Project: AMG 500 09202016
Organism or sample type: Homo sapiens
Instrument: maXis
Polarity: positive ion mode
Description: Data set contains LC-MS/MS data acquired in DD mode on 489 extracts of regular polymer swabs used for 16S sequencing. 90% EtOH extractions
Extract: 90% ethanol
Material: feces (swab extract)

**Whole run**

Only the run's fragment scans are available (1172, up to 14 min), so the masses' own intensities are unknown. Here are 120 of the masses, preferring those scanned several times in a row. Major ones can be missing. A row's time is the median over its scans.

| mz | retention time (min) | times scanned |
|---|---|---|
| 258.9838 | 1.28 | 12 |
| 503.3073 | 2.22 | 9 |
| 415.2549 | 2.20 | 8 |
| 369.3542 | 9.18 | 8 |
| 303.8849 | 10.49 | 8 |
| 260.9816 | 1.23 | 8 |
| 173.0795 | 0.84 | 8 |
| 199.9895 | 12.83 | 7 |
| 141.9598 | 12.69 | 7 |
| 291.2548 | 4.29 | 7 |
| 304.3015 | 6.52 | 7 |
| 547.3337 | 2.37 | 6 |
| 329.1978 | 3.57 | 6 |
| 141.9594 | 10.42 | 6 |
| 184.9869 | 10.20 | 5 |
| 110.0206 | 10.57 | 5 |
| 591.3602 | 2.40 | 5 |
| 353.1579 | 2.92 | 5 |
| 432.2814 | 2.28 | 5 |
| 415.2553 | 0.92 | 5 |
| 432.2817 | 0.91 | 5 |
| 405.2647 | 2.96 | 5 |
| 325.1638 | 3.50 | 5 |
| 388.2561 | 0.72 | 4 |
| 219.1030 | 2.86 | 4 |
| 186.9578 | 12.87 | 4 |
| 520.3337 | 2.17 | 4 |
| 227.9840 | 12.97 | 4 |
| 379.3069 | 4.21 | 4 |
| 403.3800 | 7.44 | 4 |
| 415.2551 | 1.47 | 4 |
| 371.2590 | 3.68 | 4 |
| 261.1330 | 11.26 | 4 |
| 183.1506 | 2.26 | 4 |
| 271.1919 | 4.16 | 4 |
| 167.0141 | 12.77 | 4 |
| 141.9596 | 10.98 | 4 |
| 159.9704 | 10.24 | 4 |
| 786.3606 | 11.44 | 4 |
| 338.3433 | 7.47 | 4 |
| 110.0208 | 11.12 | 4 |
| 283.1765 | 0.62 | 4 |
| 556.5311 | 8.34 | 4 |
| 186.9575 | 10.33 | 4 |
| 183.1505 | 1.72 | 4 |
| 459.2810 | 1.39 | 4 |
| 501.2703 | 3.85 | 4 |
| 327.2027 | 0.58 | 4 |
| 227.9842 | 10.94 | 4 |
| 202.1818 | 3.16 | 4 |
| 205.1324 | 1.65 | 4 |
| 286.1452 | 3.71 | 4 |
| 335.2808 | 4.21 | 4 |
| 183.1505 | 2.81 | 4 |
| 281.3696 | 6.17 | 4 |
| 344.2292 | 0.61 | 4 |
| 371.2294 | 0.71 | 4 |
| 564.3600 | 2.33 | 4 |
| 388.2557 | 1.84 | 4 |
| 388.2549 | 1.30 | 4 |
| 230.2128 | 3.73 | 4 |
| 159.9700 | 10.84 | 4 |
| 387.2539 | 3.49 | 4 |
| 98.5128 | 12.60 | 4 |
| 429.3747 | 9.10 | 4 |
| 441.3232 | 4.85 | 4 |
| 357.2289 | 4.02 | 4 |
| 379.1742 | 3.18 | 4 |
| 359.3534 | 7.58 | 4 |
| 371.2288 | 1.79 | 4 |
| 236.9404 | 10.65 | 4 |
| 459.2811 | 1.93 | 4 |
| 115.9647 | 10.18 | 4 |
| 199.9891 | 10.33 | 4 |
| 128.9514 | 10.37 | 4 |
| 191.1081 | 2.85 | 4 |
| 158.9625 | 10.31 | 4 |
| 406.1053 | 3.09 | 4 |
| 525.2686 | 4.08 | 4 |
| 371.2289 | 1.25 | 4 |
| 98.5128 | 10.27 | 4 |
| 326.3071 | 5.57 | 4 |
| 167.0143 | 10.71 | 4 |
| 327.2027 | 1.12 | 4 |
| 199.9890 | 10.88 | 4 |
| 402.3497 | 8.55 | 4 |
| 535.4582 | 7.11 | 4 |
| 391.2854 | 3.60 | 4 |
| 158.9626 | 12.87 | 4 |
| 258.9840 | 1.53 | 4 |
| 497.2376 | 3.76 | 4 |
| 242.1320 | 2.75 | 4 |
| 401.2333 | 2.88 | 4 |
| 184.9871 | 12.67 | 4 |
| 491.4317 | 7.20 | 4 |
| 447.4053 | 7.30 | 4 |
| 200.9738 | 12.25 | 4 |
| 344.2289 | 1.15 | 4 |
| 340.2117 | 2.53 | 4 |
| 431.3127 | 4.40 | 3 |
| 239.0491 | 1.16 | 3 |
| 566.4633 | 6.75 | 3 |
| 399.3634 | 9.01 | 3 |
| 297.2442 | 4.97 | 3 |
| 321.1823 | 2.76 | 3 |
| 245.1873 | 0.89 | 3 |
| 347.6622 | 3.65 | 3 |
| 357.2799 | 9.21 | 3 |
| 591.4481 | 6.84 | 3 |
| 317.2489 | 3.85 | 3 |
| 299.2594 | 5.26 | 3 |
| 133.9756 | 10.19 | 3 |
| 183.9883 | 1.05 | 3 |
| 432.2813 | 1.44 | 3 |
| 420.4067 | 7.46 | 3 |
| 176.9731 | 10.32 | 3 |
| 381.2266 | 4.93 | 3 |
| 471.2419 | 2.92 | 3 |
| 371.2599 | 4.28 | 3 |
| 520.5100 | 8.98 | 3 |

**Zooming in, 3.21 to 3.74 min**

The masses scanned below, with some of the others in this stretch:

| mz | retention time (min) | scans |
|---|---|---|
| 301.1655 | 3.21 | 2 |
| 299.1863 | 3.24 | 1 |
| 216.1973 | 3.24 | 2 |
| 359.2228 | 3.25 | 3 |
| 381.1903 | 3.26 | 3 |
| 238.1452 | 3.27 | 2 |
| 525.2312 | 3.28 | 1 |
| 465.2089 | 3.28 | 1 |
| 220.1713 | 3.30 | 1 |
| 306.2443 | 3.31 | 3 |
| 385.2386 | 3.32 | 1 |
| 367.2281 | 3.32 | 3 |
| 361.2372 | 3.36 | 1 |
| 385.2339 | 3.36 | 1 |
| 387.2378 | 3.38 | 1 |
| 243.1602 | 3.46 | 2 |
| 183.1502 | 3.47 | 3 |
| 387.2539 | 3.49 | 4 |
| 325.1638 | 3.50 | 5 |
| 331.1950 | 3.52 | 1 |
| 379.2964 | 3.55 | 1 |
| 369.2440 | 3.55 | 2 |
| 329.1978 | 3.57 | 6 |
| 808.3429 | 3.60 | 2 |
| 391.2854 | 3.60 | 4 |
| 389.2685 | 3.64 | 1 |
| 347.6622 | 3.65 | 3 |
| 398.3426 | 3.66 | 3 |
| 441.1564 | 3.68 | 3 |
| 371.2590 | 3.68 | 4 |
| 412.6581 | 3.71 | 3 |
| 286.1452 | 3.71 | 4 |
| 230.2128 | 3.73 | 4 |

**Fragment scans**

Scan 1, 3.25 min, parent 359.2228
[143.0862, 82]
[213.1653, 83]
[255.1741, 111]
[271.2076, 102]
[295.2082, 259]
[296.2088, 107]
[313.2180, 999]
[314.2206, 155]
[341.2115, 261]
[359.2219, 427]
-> Likely formula C22H30O4 ([M+H]+, ion C22H31O4+).
Possible structures for C22H30O4 [M+H]+ (probability):
CC(=O)C1CCC2C3CCC4=CC(=O)CCC4(C)C3C(OC=O)CC12C: 15%
CC(=O)C1CCC2C3CCC4=CC(=O)CC(C(=O)O)C4(C)C3CCC12C: 6%
3-hydroxy-9-oxo-9,10-seco-23,24-bisnor-1,3,5-cholatrienoate, Cc1ccc(O)cc1CCC1C(=O)CCC2(C)C(C(C)C(=O)O)CCC12: 5%
not listed: 74%
Annotated peaks:
143.0862 C11H11+
213.1653 C16H21+
255.1741 C18H23O+
271.2076 C19H27O+
295.2082 C21H27O+
313.2180 C21H29O2+
341.2115 C22H29O3+
359.2219 C22H31O4+ (precursor)

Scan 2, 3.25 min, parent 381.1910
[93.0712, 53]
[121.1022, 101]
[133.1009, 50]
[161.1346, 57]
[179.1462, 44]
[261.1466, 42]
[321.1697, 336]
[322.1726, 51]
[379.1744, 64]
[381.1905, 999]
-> Likely formula C18H30O7 ([M+Na]+, ion C18H30NaO7+).
Possible structures for C18H30O7 [M+Na]+ (probability):
2-[6-(2,4-diacetyloxybutyl)-3-methyloxan-2-yl]ethyl acetate, CC(=O)OCCC(CC1CCC(C)C(CCOC(C)=O)O1)OC(C)=O: 18%
not listed: 82%
Annotated peaks:
93.0712 C7H9+
121.1022 C9H13+
133.1009 C10H13+
261.1466 C14H22NaO3+
321.1697 C16H26NaO5+
381.1905 C18H30NaO7+ (precursor)

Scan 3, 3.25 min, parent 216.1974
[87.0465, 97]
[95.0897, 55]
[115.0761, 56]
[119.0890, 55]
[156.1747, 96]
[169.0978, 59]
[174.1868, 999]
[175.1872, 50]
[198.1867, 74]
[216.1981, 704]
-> Likely formula C12H25NO2 ([M+H]+, ion C12H26NO2+). A better scan would help confirm this.
Possible structures for C12H25NO2 [M+H]+ (probability):
CC(=O)NCCCCCCCCCCO (in silico): 13%
CCCCCCCCN(CCO)C(C)=O (in silico): 4%
not listed: 83%
Annotated peaks:
115.0761 C6H11O2+
156.1747 C10H22N+
174.1868 C10H24NO+
198.1867 C12H24NO+
216.1981 C12H26NO2+ (precursor)

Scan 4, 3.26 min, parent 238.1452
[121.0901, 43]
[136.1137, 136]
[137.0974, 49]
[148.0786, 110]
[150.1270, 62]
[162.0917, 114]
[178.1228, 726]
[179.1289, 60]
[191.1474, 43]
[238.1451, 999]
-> Likely formula C13H19NO3 ([M+H]+, ion C13H20NO3+). A better scan would help confirm this.
Annotated peaks:
136.1137 C9H14N+
137.0974 C9H13O+
162.0917 C10H12NO+
178.1228 C11H16NO+
238.1451 C13H20NO3+ (precursor)

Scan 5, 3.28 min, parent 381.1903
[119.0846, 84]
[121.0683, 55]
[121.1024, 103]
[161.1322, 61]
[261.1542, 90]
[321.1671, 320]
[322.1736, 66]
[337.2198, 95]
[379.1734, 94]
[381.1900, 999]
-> Likely formula C18H30O7 ([M+Na]+, ion C18H30NaO7+). A better scan would help confirm this.
Possible structures for C18H30O7 [M+Na]+ (probability):
2-[6-(2,4-diacetyloxybutyl)-3-methyloxan-2-yl]ethyl acetate, CC(=O)OCCC(CC1CCC(C)C(CCOC(C)=O)O1)OC(C)=O: 14%
not listed: 86%
Annotated peaks:
121.1024 C9H13+
161.1322 C12H17+
321.1671 C16H26NaO5+
381.1900 C18H30NaO7+ (precursor)

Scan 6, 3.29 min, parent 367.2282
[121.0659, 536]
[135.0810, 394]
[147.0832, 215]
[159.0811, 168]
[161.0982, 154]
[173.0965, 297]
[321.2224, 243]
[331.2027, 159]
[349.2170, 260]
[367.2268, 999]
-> Composition C24H31O3+; not identified further. Class: Steroids and steroid derivatives.
Annotated peaks:
121.0659 C8H9O+
135.0810 C9H11O+
159.0811 C11H11O+
173.0965 C12H13O+
321.2224 C23H29O+
349.2170 C24H29O2+
367.2268 C24H31O3+ (precursor)

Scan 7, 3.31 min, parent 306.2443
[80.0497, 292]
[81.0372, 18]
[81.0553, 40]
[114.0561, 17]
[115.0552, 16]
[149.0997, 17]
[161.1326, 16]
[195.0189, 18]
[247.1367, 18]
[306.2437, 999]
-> Tentative composition C19H32NO2+.
Annotated peaks:
80.0497 C5H6N+
114.0561 C5H8NO2+
115.0552 C9H7+
161.1326 C12H17+
306.2437 C19H32NO2+ (precursor)

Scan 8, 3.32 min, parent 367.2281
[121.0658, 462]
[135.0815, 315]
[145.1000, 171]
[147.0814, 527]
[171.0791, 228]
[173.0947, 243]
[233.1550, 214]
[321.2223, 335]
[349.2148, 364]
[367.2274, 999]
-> Composition C24H31O3+; not identified further. Class: Steroids and steroid derivatives.
Annotated peaks:
121.0658 C8H9O+
135.0815 C9H11O+
147.0814 C10H11O+
233.1550 C15H21O2+
321.2223 C23H29O+
367.2274 C24H31O3+ (precursor)

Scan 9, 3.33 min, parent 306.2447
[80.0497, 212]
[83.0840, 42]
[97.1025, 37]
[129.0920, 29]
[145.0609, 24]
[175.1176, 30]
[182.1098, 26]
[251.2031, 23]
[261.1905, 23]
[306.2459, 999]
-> Tentative composition C19H32NO2+.
Annotated peaks:
80.0497 C5H6N+
97.1025 C7H13+
129.0920 C7H13O2+
251.2031 C16H27O2+
306.2459 C19H32NO2+ (precursor)

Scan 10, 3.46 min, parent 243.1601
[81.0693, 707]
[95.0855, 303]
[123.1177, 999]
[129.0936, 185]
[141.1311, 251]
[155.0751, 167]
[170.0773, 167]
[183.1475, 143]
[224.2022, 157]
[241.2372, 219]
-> Tentative composition C13H23O4+.

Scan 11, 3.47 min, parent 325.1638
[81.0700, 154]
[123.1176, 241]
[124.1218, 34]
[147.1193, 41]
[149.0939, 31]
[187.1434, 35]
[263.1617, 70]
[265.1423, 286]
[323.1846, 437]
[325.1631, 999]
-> Likely formula C15H26O6 ([M+Na]+, ion C15H26NaO6+).
Possible structures for C15H26O6 [M+Na]+ (probability):
2,2-bis(acetyloxymethyl)heptyl acetate, CCCCCC(COC(C)=O)(COC(C)=O)COC(C)=O: 8%
(3,6-diacetyloxy-2,4-dimethylheptyl) acetate, CC(=O)OCC(C)C(OC(C)=O)C(C)CC(C)OC(C)=O: 8%
not listed: 84%
Annotated peaks:
81.0700 C6H9+
123.1176 C9H15+
149.0939 C8H14NaO+
263.1617 C14H24NaO3+
265.1423 C13H22NaO4+
325.1631 C15H26NaO6+ (precursor)

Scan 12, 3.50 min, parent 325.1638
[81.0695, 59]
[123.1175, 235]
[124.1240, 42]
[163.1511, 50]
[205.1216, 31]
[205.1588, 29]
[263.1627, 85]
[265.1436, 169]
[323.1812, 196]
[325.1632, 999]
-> Likely formula C15H26O6 ([M+Na]+, ion C15H26NaO6+).
Possible structures for C15H26O6 [M+Na]+ (probability):
2,2-bis(acetyloxymethyl)heptyl acetate, CCCCCC(COC(C)=O)(COC(C)=O)COC(C)=O: 8%
(3,6-diacetyloxy-2,4-dimethylheptyl) acetate, CC(=O)OCC(C)C(OC(C)=O)C(C)CC(C)OC(C)=O: 8%
not listed: 84%
Annotated peaks:
81.0695 C6H9+
123.1175 C9H15+
205.1588 C14H21O+
263.1627 C14H24NaO3+
325.1632 C15H26NaO6+ (precursor)

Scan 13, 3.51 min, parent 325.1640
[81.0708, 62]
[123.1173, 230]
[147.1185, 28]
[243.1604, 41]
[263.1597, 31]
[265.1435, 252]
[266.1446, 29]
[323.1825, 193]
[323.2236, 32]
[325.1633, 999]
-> Likely formula C15H26O6 ([M+Na]+, ion C15H26NaO6+).
Possible structures for C15H26O6 [M+Na]+ (probability):
2,2-bis(acetyloxymethyl)heptyl acetate, CCCCCC(COC(C)=O)(COC(C)=O)COC(C)=O: 8%
(3,6-diacetyloxy-2,4-dimethylheptyl) acetate, CC(=O)OCC(C)C(OC(C)=O)C(C)CC(C)OC(C)=O: 8%
not listed: 84%
Annotated peaks:
81.0708 C6H9+
123.1173 C9H15+
147.1185 C11H15+
243.1604 C13H23O4+
325.1633 C15H26NaO6+ (precursor)

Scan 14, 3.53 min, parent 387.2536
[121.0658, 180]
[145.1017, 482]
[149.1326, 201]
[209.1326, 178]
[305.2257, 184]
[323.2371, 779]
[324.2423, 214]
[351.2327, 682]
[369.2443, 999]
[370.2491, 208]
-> Composition C24H35O4+; not identified further. Class: Steroids and steroid derivatives.
Possible structures (probability):
3a-7,12-diketo-cholanic-acid, CC(CCC(=O)O)C1CCC2C3C(=O)CC4CC(O)CCC4(C)C3CC(=O)C12C as [M+H-H2O]+: 10%
3,12-Dioxo-5beta-chol-7-en-24-oic Acid, CC(CCC(=O)O)C1CCC2C3=CCC4CC(=O)CCC4(C)C3CC(=O)C21C as [M+H]+: 9%
not listed: 81%
Annotated peaks:
121.0658 C8H9O+
145.1017 C11H13+
149.1326 C11H17+
209.1326 C16H17+
305.2257 C23H29+
323.2371 C23H31O+
351.2327 C24H31O2+
369.2443 C24H33O3+

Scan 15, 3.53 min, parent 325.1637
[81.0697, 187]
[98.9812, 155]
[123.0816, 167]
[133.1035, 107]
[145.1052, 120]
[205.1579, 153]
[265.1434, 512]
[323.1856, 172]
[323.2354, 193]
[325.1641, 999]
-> Tentative composition C15H26NaO6+. A better scan would help confirm this.
Annotated peaks:
81.0697 C6H9+
123.0816 C8H11O+
205.1579 C12H22NaO+
265.1434 C13H22NaO4+
325.1641 C15H26NaO6+ (precursor)

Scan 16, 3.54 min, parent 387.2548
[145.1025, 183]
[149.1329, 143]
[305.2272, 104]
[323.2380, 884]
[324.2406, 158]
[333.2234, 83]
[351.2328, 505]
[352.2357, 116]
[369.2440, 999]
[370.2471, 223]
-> Composition C24H35O4+; not identified further. Class: Steroids and steroid derivatives.
Annotated peaks:
145.1025 C11H13+
149.1329 C11H17+
305.2272 C23H29+
323.2380 C23H31O+
333.2234 C24H29O+
351.2328 C24H31O2+
369.2440 C24H33O3+

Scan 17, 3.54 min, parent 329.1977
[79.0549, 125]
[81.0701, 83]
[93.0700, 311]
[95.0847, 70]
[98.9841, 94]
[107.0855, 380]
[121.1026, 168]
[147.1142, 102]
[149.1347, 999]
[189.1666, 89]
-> Composition C17H29O6+; not identified further. A better scan would help confirm this. Much of the strong signal is not assigned to this ion.

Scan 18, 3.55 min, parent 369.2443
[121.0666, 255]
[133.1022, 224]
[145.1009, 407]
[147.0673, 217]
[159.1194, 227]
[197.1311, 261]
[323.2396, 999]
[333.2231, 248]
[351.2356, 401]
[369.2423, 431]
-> Composition C24H33O3+; not identified further.
Annotated peaks:
121.0666 C8H9O+
133.1022 C10H13+
145.1009 C11H13+
323.2396 C23H31O+
333.2231 C24H29O+
351.2356 C24H31O2+
369.2423 C24H33O3+ (precursor)

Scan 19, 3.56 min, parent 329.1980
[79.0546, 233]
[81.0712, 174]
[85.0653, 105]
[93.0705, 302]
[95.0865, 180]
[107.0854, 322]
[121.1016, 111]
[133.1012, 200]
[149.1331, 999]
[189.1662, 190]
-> Likely formula C17H28O6 ([M+H]+, ion C17H29O6+).
Annotated peaks:
79.0546 C6H7+
81.0712 C6H9+
85.0653 C5H9O+
93.0705 C7H9+
95.0865 C7H11+
107.0854 C8H11+
121.1016 C9H13+
133.1012 C10H13+
149.1331 C11H17+

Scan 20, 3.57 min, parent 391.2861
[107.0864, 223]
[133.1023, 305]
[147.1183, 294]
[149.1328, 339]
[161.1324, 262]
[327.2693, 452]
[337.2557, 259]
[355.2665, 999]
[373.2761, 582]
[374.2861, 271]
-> Likely formula C24H38O4 ([M+H]+, ion C24H39O4+). Class: Steroids and steroid derivatives.
Possible structures for C24H38O4 [M+H]+ (probability):
12-Ketolithocholic acid, CC(CCC(=O)O)C1CCC2C3CCC4CC(O)CCC4(C)C3CC(=O)C12C: 20%
3beta-Hydroxy-11-oxo-5beta-cholan-24-oic Acid, CC(CCC(=O)O)C1CCC2C3CCC4CC(O)CCC4(C)C3C(=O)CC12C: 6%
3a,7k-chenodeoxy-cholic-acid, CC(CCC(=O)O)C1CCC2C3C(=O)CC4CC(O)CCC4(C)C3CCC12C: 6%
7beta-Hydroxy-12-oxo-5beta-cholan-24-oic Acid, CC(CCC(=O)O)C1CCC2C3C(O)CC4CCCCC4(C)C3CC(=O)C12C: 3%
not listed: 65%
Annotated peaks:
107.0864 C8H11+
133.1023 C10H13+
147.1183 C11H15+
149.1328 C11H17+
161.1324 C12H17+
327.2693 C23H35O+
337.2557 C24H33O+
355.2665 C24H35O2+
373.2761 C24H37O3+
374.2861 C24H38O3+•

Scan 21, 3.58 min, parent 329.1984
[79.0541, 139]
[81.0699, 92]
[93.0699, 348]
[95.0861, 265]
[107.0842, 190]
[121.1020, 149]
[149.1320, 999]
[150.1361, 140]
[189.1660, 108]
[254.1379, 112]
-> Likely formula C17H28O6 ([M+H]+, ion C17H29O6+).
Annotated peaks:
79.0541 C6H7+
81.0699 C6H9+
93.0699 C7H9+
95.0861 C7H11+
121.1020 C9H13+
149.1320 C11H17+
189.1660 C14H21+

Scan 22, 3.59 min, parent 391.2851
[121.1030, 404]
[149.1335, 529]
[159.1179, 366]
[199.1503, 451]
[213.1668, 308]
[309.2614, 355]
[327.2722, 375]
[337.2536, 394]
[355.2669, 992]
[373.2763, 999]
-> Likely formula C24H38O4 ([M+H]+, ion C24H39O4+).
Possible structures for C24H38O4 [M+H]+ (probability):
12-Ketolithocholic acid, CC(CCC(=O)O)C1CCC2C3CCC4CC(O)CCC4(C)C3CC(=O)C12C: 20%
3beta-Hydroxy-11-oxo-5beta-cholan-24-oic Acid, CC(CCC(=O)O)C1CCC2C3CCC4CC(O)CCC4(C)C3C(=O)CC12C: 6%
3a,7k-chenodeoxy-cholic-acid, CC(CCC(=O)O)C1CCC2C3C(=O)CC4CC(O)CCC4(C)C3CCC12C: 6%
7beta-Hydroxy-12-oxo-5beta-cholan-24-oic Acid, CC(CCC(=O)O)C1CCC2C3C(O)CC4CCCCC4(C)C3CC(=O)C12C: 3%
not listed: 65%
Annotated peaks:
149.1335 C11H17+
159.1179 C12H15+
199.1503 C15H19+
309.2614 C23H33+
327.2722 C23H35O+
337.2536 C24H33O+
355.2669 C24H35O2+
373.2763 C24H37O3+

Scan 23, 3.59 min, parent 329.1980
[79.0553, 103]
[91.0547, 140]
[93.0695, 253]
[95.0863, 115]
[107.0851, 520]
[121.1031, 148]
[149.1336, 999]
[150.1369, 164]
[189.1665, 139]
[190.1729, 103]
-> Likely formula C17H28O6 ([M+H]+, ion C17H29O6+). Class: Carboxylic acids and derivatives.
Annotated peaks:
79.0553 C6H7+
91.0547 C7H7+
93.0695 C7H9+
95.0863 C7H11+
107.0851 C8H11+
149.1336 C11H17+
190.1729 C14H22+•

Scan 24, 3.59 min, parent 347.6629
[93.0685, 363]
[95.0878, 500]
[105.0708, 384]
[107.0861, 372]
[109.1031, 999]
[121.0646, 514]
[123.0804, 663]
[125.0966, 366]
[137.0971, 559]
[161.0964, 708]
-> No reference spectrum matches. Formula: undetermined. By mass alone: 107.0861 C8H11+, 105.0708 C8H9+.

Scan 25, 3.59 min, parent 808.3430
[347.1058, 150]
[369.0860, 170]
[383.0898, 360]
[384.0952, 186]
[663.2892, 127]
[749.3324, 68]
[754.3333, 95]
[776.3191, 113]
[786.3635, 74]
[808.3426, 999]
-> Likely Rifaximin, COC1C=COC2(C)Oc3c(C)c(O)c4c(O)c(c5c(nc6cc(C)ccn65)c4c3C2=O)NC(=O)C(C)=CC=CC(C)C(O)C(C)C(O)C(C)C(OC(C)=O)C1C (C43H51N3O11, [M+Na]+).
Possible structures for C43H51N3O11 [M+Na]+ (probability):
Rifaximin, COC1C=COC2(C)Oc3c(C)c(O)c4c(O)c(c5c(nc6cc(C)ccn65)c4c3C2=O)NC(=O)C(C)=CC=CC(C)C(O)C(C)C(O)C(C)C(OC(C)=O)C1C: 72%
COC1C=COC2(C)Oc3c(C)c(O)c4c(c3C2=O)C(=N)C(Nc2ccccc2)=C(NC(=O)C(C)=CC=CC(C)C(O)C(C)C(O)C(C)C(OC(C)=O)C1C)C4=O: 8%
CCc1ccn2c(c1)nc1c3c4c5cc(O)c3c(O)c(c12)NC(=O)C(C)=CC=CC(C)C(O)C(C)C(O)C(C)C(OC(C)=O)C(C)C(OC)C=COC(C)(O5)C4=O: 4%
COC1C=COC2(C)Oc3c(C)c(O)c4c(O)c(c5c(nc6c(C)cccn65)c4c3C2=O)NC(=O)C(C)=CC=CC(C)C(O)C(C)C(O)C(C)C(OC(C)=O)C1C: 3%
COC1C=COC2(C)Oc3c(C)c(O)c4c(O)c(c5c(nc6ccc(C)cn65)c4c3C2=O)NC(=O)C(C)=CC=CC(C)C(O)C(C)C(O)C(C)C(OC(C)=O)C1C: 3%
not listed: 10%
Annotated peaks:
776.3191 C42H47N3NaO10+
808.3426 C43H51N3NaO11+ (precursor)

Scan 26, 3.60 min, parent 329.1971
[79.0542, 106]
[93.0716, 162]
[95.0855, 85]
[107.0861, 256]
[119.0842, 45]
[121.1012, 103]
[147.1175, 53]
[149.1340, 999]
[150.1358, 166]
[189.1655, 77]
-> Likely formula C17H28O6 ([M+H]+, ion C17H29O6+).
Annotated peaks:
79.0542 C6H7+
93.0716 C7H9+
95.0855 C7H11+
107.0861 C8H11+
121.1012 C9H13+
147.1175 C11H15+
149.1340 C11H17+
189.1655 C14H21+

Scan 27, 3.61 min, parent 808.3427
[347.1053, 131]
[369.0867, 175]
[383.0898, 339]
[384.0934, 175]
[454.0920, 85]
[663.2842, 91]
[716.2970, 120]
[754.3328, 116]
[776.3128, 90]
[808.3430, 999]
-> Likely Rifaximin, COC1C=COC2(C)Oc3c(C)c(O)c4c(O)c(c5c(nc6cc(C)ccn65)c4c3C2=O)NC(=O)C(C)=CC=CC(C)C(O)C(C)C(O)C(C)C(OC(C)=O)C1C (C43H51N3O11, [M+Na]+).
Possible structures for C43H51N3O11 [M+Na]+ (probability):
Rifaximin, COC1C=COC2(C)Oc3c(C)c(O)c4c(O)c(c5c(nc6cc(C)ccn65)c4c3C2=O)NC(=O)C(C)=CC=CC(C)C(O)C(C)C(O)C(C)C(OC(C)=O)C1C: 72%
COC1C=COC2(C)Oc3c(C)c(O)c4c(c3C2=O)C(=N)C(Nc2ccccc2)=C(NC(=O)C(C)=CC=CC(C)C(O)C(C)C(O)C(C)C(OC(C)=O)C1C)C4=O: 7%
CCc1ccn2c(c1)nc1c3c4c5cc(O)c3c(O)c(c12)NC(=O)C(C)=CC=CC(C)C(O)C(C)C(O)C(C)C(OC(C)=O)C(C)C(OC)C=COC(C)(O5)C4=O: 4%
not listed: 17%

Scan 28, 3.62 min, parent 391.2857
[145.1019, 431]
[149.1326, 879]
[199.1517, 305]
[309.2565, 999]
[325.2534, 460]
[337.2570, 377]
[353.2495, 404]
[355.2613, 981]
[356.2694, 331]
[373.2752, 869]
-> Composition C24H39O4+; not identified further.

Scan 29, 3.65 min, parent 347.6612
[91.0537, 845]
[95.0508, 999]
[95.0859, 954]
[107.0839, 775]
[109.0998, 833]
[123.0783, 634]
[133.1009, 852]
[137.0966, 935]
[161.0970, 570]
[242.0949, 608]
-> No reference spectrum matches. Formula: undetermined. By mass alone: 95.0859 C7H11+, 95.0508 C6H7O+.

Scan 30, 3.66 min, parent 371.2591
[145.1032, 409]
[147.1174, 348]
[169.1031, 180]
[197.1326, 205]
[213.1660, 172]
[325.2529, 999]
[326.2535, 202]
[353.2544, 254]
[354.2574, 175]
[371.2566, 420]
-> Composition C24H35O3+; not identified further.
Annotated peaks:
147.1174 C11H15+
169.1031 C13H13+
197.1326 C15H17+
213.1660 C16H21+
325.2529 C23H33O+
354.2574 C24H34O2+•
371.2566 C24H35O3+ (precursor)

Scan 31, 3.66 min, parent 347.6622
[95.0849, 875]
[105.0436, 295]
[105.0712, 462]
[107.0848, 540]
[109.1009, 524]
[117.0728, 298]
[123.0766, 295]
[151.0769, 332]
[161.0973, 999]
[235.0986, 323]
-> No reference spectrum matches. Formula: undetermined. By mass alone: 105.0712 C8H9+.

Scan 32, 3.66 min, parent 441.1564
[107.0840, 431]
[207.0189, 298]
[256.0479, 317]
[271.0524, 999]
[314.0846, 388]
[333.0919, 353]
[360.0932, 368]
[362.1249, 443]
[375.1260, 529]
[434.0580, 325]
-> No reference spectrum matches. Formula: undetermined.

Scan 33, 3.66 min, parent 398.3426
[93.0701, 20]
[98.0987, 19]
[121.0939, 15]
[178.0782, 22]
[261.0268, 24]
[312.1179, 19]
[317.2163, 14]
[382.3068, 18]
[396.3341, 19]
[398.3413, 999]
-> Tentative composition C27H44NO+. A better scan would help confirm this.

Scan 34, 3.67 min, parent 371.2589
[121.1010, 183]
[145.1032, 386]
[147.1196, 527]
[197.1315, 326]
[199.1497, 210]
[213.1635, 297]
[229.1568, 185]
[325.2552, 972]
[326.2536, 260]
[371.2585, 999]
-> Composition C24H35O3+; not identified further.

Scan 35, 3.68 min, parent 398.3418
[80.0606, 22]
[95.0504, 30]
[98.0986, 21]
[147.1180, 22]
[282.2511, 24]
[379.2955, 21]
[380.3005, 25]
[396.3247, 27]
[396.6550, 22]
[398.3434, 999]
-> Tentative composition C27H44NO+.

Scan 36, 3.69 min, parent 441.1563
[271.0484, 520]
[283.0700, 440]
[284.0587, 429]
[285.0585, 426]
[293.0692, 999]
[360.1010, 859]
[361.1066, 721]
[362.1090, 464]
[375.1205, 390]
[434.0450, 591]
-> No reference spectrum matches. Formula: undetermined.

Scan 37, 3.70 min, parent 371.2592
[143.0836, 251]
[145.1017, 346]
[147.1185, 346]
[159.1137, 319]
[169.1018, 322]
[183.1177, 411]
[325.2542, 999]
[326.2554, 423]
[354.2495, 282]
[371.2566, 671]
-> Composition C24H35O3+; not identified further.

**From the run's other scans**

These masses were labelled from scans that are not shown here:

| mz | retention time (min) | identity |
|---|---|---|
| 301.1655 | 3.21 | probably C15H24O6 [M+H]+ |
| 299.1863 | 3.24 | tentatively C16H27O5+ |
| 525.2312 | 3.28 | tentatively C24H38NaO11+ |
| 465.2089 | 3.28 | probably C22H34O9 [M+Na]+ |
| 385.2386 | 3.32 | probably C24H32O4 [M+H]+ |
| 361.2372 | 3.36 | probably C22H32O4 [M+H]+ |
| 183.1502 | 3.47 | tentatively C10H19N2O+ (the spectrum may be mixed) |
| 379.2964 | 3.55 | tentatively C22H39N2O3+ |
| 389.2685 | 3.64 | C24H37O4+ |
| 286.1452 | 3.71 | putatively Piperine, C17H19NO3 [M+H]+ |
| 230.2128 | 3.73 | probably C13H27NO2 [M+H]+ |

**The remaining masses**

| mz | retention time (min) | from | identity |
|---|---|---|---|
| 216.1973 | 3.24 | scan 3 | probably C12H25NO2 [M+H]+ |
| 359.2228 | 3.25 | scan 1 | probably C22H30O4 [M+H]+ |
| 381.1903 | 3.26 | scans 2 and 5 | probably C18H30O7 [M+Na]+ |
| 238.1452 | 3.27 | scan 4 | probably C13H19NO3 [M+H]+ |
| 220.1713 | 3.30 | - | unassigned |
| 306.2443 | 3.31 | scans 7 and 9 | tentatively C19H32NO2+ |
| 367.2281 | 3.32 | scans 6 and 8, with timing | probably [M+H-H2O]+ of the molecule that gives 385.2386 (C24H32O4) |
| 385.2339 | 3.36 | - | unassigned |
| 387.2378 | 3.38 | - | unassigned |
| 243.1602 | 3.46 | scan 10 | tentatively C13H23O4+ |
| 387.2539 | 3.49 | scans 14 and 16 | C24H35O4+ |
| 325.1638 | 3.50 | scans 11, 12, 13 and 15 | probably C15H26O6 [M+Na]+ |
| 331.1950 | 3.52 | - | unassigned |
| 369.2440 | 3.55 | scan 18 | C24H33O3+ |
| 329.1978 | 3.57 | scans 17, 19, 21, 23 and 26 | probably C17H28O6 [M+H]+ |
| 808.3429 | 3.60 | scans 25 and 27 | likely Rifaximin, C43H51N3O11 [M+Na]+ |
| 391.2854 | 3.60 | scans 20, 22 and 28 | probably C24H38O4 [M+H]+ |
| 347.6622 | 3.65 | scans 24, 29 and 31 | unassigned |
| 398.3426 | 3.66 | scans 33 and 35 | tentatively C27H44NO+ |
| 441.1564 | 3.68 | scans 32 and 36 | unassigned |
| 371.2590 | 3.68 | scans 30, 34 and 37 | C24H35O3+ |
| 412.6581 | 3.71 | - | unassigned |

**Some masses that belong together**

- At 3.32 min, 2 masses probably come from one molecule, C24H32O4: 385.2386 [M+H]+ and 367.2281 [M+H-H2O]+.